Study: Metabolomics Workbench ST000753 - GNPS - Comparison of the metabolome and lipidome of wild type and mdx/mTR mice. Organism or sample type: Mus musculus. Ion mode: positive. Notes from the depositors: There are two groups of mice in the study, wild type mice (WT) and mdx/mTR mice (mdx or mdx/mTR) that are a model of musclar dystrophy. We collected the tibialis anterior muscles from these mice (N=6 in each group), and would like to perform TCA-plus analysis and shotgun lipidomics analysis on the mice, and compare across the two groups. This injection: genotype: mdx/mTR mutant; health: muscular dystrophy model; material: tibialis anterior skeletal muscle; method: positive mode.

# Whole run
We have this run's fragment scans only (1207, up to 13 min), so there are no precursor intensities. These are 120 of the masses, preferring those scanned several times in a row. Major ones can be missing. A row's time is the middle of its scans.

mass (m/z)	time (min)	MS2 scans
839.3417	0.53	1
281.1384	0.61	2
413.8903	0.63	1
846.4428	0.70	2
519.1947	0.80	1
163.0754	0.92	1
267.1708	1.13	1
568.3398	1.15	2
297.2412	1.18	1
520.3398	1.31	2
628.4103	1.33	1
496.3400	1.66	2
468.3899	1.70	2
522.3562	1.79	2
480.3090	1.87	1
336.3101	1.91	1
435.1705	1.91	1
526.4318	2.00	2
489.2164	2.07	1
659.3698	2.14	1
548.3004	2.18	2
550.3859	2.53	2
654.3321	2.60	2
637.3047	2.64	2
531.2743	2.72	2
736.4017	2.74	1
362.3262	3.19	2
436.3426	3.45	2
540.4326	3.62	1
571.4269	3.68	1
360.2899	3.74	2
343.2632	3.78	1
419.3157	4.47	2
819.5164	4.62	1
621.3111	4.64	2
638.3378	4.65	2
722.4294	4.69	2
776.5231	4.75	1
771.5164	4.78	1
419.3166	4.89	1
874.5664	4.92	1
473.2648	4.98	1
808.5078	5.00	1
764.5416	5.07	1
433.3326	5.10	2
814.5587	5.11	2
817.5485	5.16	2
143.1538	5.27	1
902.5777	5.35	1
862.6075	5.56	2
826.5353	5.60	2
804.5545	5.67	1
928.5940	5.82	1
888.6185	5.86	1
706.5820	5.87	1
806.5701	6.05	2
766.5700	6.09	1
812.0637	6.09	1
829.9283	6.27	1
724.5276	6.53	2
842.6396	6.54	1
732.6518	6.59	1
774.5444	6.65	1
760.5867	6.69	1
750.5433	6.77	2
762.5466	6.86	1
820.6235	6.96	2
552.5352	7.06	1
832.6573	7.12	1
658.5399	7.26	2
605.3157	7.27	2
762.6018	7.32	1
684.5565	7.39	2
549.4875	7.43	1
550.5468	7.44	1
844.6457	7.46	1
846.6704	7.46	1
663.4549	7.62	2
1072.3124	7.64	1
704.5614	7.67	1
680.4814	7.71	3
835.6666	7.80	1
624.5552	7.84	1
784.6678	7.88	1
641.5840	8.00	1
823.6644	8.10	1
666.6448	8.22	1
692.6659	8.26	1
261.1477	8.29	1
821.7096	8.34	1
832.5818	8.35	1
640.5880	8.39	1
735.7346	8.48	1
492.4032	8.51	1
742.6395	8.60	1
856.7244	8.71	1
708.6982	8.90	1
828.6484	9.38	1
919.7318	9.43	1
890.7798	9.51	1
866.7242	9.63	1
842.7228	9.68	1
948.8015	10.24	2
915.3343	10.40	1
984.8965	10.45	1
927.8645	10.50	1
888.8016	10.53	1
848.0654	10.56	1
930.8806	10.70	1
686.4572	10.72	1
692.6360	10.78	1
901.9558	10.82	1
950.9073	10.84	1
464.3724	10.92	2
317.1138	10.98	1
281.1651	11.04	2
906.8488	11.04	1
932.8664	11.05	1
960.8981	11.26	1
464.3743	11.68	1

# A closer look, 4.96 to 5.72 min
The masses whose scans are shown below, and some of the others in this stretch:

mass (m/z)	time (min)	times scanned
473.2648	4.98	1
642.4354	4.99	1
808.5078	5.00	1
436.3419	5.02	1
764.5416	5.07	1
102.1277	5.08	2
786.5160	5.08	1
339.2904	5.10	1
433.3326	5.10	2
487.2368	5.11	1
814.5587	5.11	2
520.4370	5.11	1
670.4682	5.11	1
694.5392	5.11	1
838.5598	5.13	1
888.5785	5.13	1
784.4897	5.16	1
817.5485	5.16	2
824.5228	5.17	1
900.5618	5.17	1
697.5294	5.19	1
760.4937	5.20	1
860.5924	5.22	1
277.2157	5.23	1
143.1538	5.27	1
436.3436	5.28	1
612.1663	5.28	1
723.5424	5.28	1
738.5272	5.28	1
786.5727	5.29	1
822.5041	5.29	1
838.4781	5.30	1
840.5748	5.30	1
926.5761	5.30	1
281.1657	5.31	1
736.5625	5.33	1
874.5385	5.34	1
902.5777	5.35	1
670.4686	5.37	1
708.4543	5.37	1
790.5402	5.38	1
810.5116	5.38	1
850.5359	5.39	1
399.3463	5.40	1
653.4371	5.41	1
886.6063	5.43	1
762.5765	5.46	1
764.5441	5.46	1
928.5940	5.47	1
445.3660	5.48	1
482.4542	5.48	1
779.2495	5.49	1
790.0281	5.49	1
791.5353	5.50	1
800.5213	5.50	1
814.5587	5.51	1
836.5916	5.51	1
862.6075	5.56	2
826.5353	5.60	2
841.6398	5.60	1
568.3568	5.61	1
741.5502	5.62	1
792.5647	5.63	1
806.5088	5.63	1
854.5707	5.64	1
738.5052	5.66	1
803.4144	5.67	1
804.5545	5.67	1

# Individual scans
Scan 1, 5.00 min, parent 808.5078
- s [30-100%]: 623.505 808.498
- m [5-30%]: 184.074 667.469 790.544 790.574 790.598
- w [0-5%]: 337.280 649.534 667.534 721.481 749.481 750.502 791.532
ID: Ion C44H75NO10P+, likely [M+H]+ of C44H74NO10P; structure open. Likely class: Glycerophospholipids.
Assigned peaks: m/z 184.074 C5H15NO4P+ | m/z 667.469 C38H68O7P+

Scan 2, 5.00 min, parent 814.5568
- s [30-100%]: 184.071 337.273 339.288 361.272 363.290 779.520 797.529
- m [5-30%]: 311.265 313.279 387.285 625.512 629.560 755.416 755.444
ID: Ion C44H81NO10P+, likely [M+NH4]+ of C44H77O10P; structure open. Likely class: Glycerophospholipids.
Assigned peaks: m/z 337.273 C21H37O3+ | m/z 339.288 C21H39O3+ | m/z 361.272 C23H37O3+ | m/z 363.290 C23H39O3+ | m/z 629.560 C38H78O4P+ | m/z 779.520 C44H76O9P+ | m/z 797.529 C44H78O10P+

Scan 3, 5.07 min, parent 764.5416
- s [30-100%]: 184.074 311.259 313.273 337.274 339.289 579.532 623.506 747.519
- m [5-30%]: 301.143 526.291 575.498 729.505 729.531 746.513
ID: Level 3: PS 34:0 | C40H78NO10P | [M+H]+. Only the total of carbons and double bonds is known.
Assigned peaks: m/z 301.143 C18H21O4+ | m/z 311.259 C19H35O3+ | m/z 313.273 C19H37O3+ | m/z 337.274 C21H37O3+ | m/z 339.289 C21H39O3+ | m/z 579.532 C37H71O4+ | m/z 729.505 C40H74O9P+ | m/z 729.531 C40H76NO8P+• | m/z 746.513 C40H75O10P+• | m/z 747.519 C40H76O10P+

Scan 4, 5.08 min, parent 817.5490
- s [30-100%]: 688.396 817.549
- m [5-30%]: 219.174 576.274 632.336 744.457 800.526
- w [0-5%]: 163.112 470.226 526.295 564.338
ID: Ion formula probably C48H73N4O7+. A better scan would help confirm this.
Assigned peaks: m/z 163.112 C11H15O+ | m/z 219.174 C15H23O+ | m/z 470.226 C25H32N3O6+ | m/z 632.336 C36H46N3O7+ | m/z 688.396 C40H54N3O7+ | m/z 744.457 C44H62N3O7+ | m/z 817.549 precursor

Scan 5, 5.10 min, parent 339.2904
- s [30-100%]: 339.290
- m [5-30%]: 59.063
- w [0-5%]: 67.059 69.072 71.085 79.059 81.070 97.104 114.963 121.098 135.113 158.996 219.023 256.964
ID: Ion formula probably C21H39O3+.

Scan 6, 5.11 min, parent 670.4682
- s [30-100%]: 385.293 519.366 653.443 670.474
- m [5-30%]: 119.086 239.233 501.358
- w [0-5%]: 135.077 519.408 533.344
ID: Mass differences fit NH3 to 653.443. Small ions: 119.086 C9H11+. No confident formula. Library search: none.

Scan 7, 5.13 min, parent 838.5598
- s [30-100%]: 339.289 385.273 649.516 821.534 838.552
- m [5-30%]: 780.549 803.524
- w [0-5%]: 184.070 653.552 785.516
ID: Level 3: PG 40:7 | C46H77O10P | [M+NH4]+.
Assigned peaks: m/z 339.289 C21H39O3+ | m/z 780.549 C44H79NO8P+ | m/z 803.524 C46H76O9P+ | m/z 821.534 C46H78O10P+ | m/z 838.552 precursor

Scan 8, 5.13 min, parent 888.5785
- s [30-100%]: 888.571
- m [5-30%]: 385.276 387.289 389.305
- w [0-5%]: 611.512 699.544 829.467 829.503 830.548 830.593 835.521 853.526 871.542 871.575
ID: The ion is best explained as C50H83NO10P+.
Assigned peaks: m/z 387.289 C25H39O3+ | m/z 389.305 C25H41O3+ | m/z 829.503 C47H74O10P+ | m/z 830.548 C48H79O9P+• | m/z 835.521 C50H76O8P+ | m/z 871.575 C50H82NO9P+• | m/z 888.571 precursor

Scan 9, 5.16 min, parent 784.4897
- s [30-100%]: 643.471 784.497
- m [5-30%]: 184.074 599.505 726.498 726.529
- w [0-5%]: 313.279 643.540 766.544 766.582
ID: Level 4: C45H71NO8P+.
Assigned peaks: m/z 643.471 C43H63O4+ | m/z 726.498 C44H71O6P+• | m/z 784.497 precursor

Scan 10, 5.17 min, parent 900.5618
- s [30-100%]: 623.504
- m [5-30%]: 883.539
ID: Ion C47H83NO13P+, likely [M+NH4]+ of C47H79O13P; structure open. Likely class: Glycerophospholipids.

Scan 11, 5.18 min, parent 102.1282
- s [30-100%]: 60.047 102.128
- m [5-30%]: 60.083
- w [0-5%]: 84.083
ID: Ion formula probably C6H16N+.

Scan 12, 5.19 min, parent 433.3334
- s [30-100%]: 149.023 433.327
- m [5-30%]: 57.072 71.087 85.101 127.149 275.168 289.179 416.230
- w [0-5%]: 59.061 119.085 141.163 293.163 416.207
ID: Small ions: 141.163 C10H21+, 127.149 C9H19+, 119.085 C9H11+, 85.101 C6H13+, 59.061 C2H7N2+. Ranked ion formulas (unconfirmed): C27H45O4+ 0.21. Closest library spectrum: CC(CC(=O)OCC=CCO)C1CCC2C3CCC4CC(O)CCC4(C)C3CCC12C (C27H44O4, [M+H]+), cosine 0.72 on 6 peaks; too weak to name it.

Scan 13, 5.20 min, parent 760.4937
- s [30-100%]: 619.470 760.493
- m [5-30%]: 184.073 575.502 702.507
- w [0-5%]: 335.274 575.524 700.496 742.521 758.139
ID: Ion formula probably C43H71NO8P+.

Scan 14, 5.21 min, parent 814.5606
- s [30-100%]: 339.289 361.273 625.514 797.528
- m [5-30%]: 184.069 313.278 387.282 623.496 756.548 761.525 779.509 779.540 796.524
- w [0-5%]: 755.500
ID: PG 38:5, C44H77O10P, [M+NH4]+; phosphatidylglycerol (or its isomer BMP) by its class-specific fragments. Only the total of carbons and double bonds is known.
Assigned peaks: m/z 339.289 C21H39O3+ | m/z 361.273 C23H37O3+ | m/z 797.528 C44H78O10P+

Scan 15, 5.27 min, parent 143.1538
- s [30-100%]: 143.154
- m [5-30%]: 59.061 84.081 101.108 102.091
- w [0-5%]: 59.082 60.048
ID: Ion C8H19N2+, likely [M+H]+ of C8H18N2; structure open.

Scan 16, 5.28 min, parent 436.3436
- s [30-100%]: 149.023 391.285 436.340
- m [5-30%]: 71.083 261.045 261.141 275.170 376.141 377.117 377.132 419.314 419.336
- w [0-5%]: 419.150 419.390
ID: Ion C26H46NO4+, likely [M+NH4]+ of C26H42O4; structure open. Likely class: Benzene and substituted derivatives. A better scan would help confirm this.
Assigned peaks: m/z 149.023 C8H5O3+ | m/z 391.285 C24H39O4+ | m/z 419.314 C26H43O4+ | m/z 436.340 precursor

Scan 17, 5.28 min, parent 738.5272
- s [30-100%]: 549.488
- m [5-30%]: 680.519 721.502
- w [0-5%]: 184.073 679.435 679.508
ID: PG 32:1, C38H73O10P, [M+NH4]+; phosphatidylglycerol (or its isomer BMP) by its class-specific fragments. Only the total of carbons and double bonds is known.
Assigned peaks: m/z 549.488 C35H65O4+ | m/z 680.519 C36H75NO8P+ | m/z 721.502 C38H74O10P+

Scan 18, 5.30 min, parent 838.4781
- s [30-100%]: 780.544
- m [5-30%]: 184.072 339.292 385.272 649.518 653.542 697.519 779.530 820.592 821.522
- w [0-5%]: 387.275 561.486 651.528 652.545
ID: Ion formula probably C48H69KN3O7+. Another ion of the same compound would help confirm this.

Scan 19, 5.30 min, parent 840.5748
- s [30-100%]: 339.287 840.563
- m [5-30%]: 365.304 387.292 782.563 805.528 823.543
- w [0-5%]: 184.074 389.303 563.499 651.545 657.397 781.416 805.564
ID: Ion formula C46H83NO10P+; adduct and structure open. Likely class: Glycerophospholipids.
Assigned peaks: m/z 184.074 C5H15NO4P+ | m/z 365.304 C23H41O3+ | m/z 389.303 C25H41O3+ | m/z 651.545 C40H76O4P+ | m/z 823.543 C46H80O10P+

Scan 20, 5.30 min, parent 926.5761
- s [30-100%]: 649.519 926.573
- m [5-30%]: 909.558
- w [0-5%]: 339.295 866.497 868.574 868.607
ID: PI 40:7, C49H81O13P, [M+NH4]+; phosphatidylinositol by its class-specific fragments. Only the total of carbons and double bonds is known.

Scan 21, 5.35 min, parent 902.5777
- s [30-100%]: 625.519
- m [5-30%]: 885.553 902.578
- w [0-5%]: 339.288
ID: Ion C47H85NO13P+, likely [M+NH4]+ of C47H81O13P; structure open. Likely class: Glycerophospholipids.
Assigned peaks: m/z 339.288 C21H39O3+ | m/z 885.553 C47H82O13P+ | m/z 902.578 precursor

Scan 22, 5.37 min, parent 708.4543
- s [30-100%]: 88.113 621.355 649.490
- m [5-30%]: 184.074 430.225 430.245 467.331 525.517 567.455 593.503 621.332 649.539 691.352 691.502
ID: Small ions: 88.113 C5H14N+. Ranked ion formulas (unconfirmed): C37H68NNaO8P+ 0.23. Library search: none.

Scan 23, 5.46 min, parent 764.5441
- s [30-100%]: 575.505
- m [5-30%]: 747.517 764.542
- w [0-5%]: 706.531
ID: Ion C40H79NO10P+, likely [M+NH4]+ of C40H75O10P; structure open. Likely class: Glycerophospholipids.
Assigned peaks: m/z 575.505 C37H67O4+ | m/z 747.517 C40H76O10P+ | m/z 764.542 precursor

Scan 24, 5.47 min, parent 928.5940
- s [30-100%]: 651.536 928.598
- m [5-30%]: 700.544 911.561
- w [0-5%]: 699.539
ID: [M+NH4]+ of PI 40:6, C49H83O13P (rule-based lipid annotation).
Assigned peaks: m/z 911.561 C49H84O13P+ | m/z 928.598 precursor

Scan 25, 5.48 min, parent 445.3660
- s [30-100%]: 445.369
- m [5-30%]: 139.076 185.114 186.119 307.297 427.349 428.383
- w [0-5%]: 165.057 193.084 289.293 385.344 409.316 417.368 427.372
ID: Ion formula probably C29H49O3+. The call may need more than this one scan.

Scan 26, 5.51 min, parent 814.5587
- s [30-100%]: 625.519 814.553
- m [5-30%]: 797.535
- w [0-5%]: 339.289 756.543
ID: Ion C44H81NO10P+, likely [M+NH4]+ of C44H77O10P; structure open. Likely class: Glycerophospholipids.
Assigned peaks: m/z 797.535 C44H78O10P+ | m/z 814.553 precursor

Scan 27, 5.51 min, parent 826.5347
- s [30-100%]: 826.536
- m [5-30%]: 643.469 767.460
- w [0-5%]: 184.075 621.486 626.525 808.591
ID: Ion C46H78NNaO8P+, likely [M+Na]+ of C46H78NO8P; structure open. Likely class: Glycerophospholipids.
Assigned peaks: m/z 184.075 C12H10NO+ | m/z 767.460 C43H69NaO8P+ | m/z 826.536 precursor

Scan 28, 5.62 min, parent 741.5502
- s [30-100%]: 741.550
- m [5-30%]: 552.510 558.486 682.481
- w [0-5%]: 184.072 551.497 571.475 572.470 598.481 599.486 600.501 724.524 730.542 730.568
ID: Ion C39H79N2NaO7P+, likely [M+Na]+ of C39H79N2O7P; structure open. Likely class: Sphingolipids. A better scan would help confirm this.
Assigned peaks: m/z 600.501 C38H66NO4+ | m/z 682.481 C36H70NNaO7P+ | m/z 724.524 C39H76NNaO7P+ | m/z 741.550 precursor

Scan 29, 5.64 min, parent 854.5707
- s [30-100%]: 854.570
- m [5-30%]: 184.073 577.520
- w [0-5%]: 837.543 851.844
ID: Ion formula probably C43H85NO13P+.
Assigned peaks: m/z 184.073 C5H15NO4P+ | m/z 577.520 C37H69O4+ | m/z 837.543 C43H82O13P+ | m/z 854.570 precursor

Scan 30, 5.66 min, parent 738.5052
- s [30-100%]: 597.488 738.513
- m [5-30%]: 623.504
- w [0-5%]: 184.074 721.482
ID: phosphatidylethanolamine; PE 36:5; C41H72NO8P; [M+H]+. Only the total of carbons and double bonds is known.
Assigned peaks: m/z 597.488 C39H65O4+ | m/z 623.504 C37H70NO4P+• | m/z 721.482 C41H70O8P+ | m/z 738.513 precursor

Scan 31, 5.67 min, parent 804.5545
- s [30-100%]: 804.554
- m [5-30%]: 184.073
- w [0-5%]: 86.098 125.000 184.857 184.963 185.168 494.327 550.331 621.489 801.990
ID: Elutes with scan 27, and the two masses fit one molecule, C46H78NO8P, as [M+Na]+ there and [M+H]+ here. Level 3: PC 38:7 | C46H78NO8P | [M+H]+.
Assigned peaks: m/z 125.000 C2H6O4P+ | m/z 184.073 C5H15NO4P+ | m/z 804.554 precursor

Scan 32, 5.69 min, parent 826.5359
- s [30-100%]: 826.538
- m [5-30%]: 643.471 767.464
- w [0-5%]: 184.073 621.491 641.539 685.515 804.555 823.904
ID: Appears at about the same time as scan 31, and the two masses fit one molecule, C46H78NO8P, as [M+H]+ there and [M+Na]+ here. So this ion is probably C46H78NNaO8P+.
Assigned peaks: m/z 767.464 C43H69NaO8P+ | m/z 826.538 precursor

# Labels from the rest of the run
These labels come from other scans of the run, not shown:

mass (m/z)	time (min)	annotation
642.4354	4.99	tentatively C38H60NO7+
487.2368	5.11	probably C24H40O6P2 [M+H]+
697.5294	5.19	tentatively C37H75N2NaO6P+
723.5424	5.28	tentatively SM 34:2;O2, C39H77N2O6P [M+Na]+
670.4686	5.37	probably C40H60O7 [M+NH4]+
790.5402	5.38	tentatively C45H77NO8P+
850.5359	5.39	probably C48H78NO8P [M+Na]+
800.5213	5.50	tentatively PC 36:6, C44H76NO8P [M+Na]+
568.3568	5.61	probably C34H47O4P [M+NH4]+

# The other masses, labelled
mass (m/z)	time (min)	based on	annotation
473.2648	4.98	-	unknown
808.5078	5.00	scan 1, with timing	probably C44H74NO10P [M+H]+, though it may just be [M+2Na-H]+ of the molecule that gives 764.5416 (PS 34:0)
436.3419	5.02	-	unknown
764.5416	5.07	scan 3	PS 34:0, C40H78NO10P [M+H]+
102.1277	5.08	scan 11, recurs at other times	tentatively C6H16N+ (perhaps background, or a peak's tail)
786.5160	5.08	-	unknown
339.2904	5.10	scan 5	tentatively C21H39O3+
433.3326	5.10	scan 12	unknown
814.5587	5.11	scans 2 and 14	PG 38:5 or its isomer BMP, C44H77O10P [M+NH4]+
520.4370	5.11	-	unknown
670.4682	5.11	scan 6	unknown
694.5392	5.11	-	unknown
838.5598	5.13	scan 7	PG 40:7 or its isomer BMP, C46H77O10P [M+NH4]+
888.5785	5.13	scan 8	C50H83NO10P+
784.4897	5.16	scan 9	C45H71NO8P+
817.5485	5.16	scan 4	tentatively C48H73N4O7+
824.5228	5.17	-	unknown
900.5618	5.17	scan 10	probably C47H79O13P [M+NH4]+
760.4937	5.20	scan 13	tentatively C43H71NO8P+
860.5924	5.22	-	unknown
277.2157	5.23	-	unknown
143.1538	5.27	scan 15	probably C8H18N2 [M+H]+
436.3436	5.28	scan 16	probably C26H42O4 [M+NH4]+
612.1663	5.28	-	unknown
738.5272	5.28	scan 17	PG 32:1 or its isomer BMP, C38H73O10P [M+NH4]+
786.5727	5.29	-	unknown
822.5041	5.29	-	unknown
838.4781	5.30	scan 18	tentatively C48H69KN3O7+
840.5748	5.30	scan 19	C46H83NO10P+
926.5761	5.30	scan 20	PI 40:7, C49H81O13P [M+NH4]+
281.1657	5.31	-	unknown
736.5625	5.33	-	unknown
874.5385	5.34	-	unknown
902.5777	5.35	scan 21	probably C47H81O13P [M+NH4]+
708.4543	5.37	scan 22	unknown
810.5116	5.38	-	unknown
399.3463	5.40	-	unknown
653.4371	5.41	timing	probably [M+H]+ of the molecule that gives 670.4686 (C40H60O7)
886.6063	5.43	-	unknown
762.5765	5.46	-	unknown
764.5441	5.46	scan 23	probably C40H75O10P [M+NH4]+
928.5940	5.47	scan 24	PI 40:6, C49H83O13P [M+NH4]+
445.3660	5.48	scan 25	tentatively C29H49O3+
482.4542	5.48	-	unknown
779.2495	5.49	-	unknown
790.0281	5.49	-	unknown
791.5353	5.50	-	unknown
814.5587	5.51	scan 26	probably C44H77O10P [M+NH4]+
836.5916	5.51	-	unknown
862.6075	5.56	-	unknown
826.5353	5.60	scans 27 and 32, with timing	probably [M+Na]+ of the molecule that gives 804.5545 (PC 38:7)
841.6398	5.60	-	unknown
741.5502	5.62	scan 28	probably C39H79N2O7P [M+Na]+
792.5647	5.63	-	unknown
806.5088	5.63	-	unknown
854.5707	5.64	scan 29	tentatively C43H85NO13P+
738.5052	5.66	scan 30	PE 36:5, C41H72NO8P [M+H]+
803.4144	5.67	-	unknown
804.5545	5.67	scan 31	PC 38:7, C46H78NO8P [M+H]+

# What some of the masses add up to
- At 5.37 min, 2 masses probably come from one molecule, C40H60O7: 670.4686 [M+NH4]+ and 653.4371 [M+H]+.
- At 5.67 min, 2 masses probably come from one molecule, PC 38:7 (C46H78NO8P): 804.5545 [M+H]+ and 826.5353 [M+Na]+.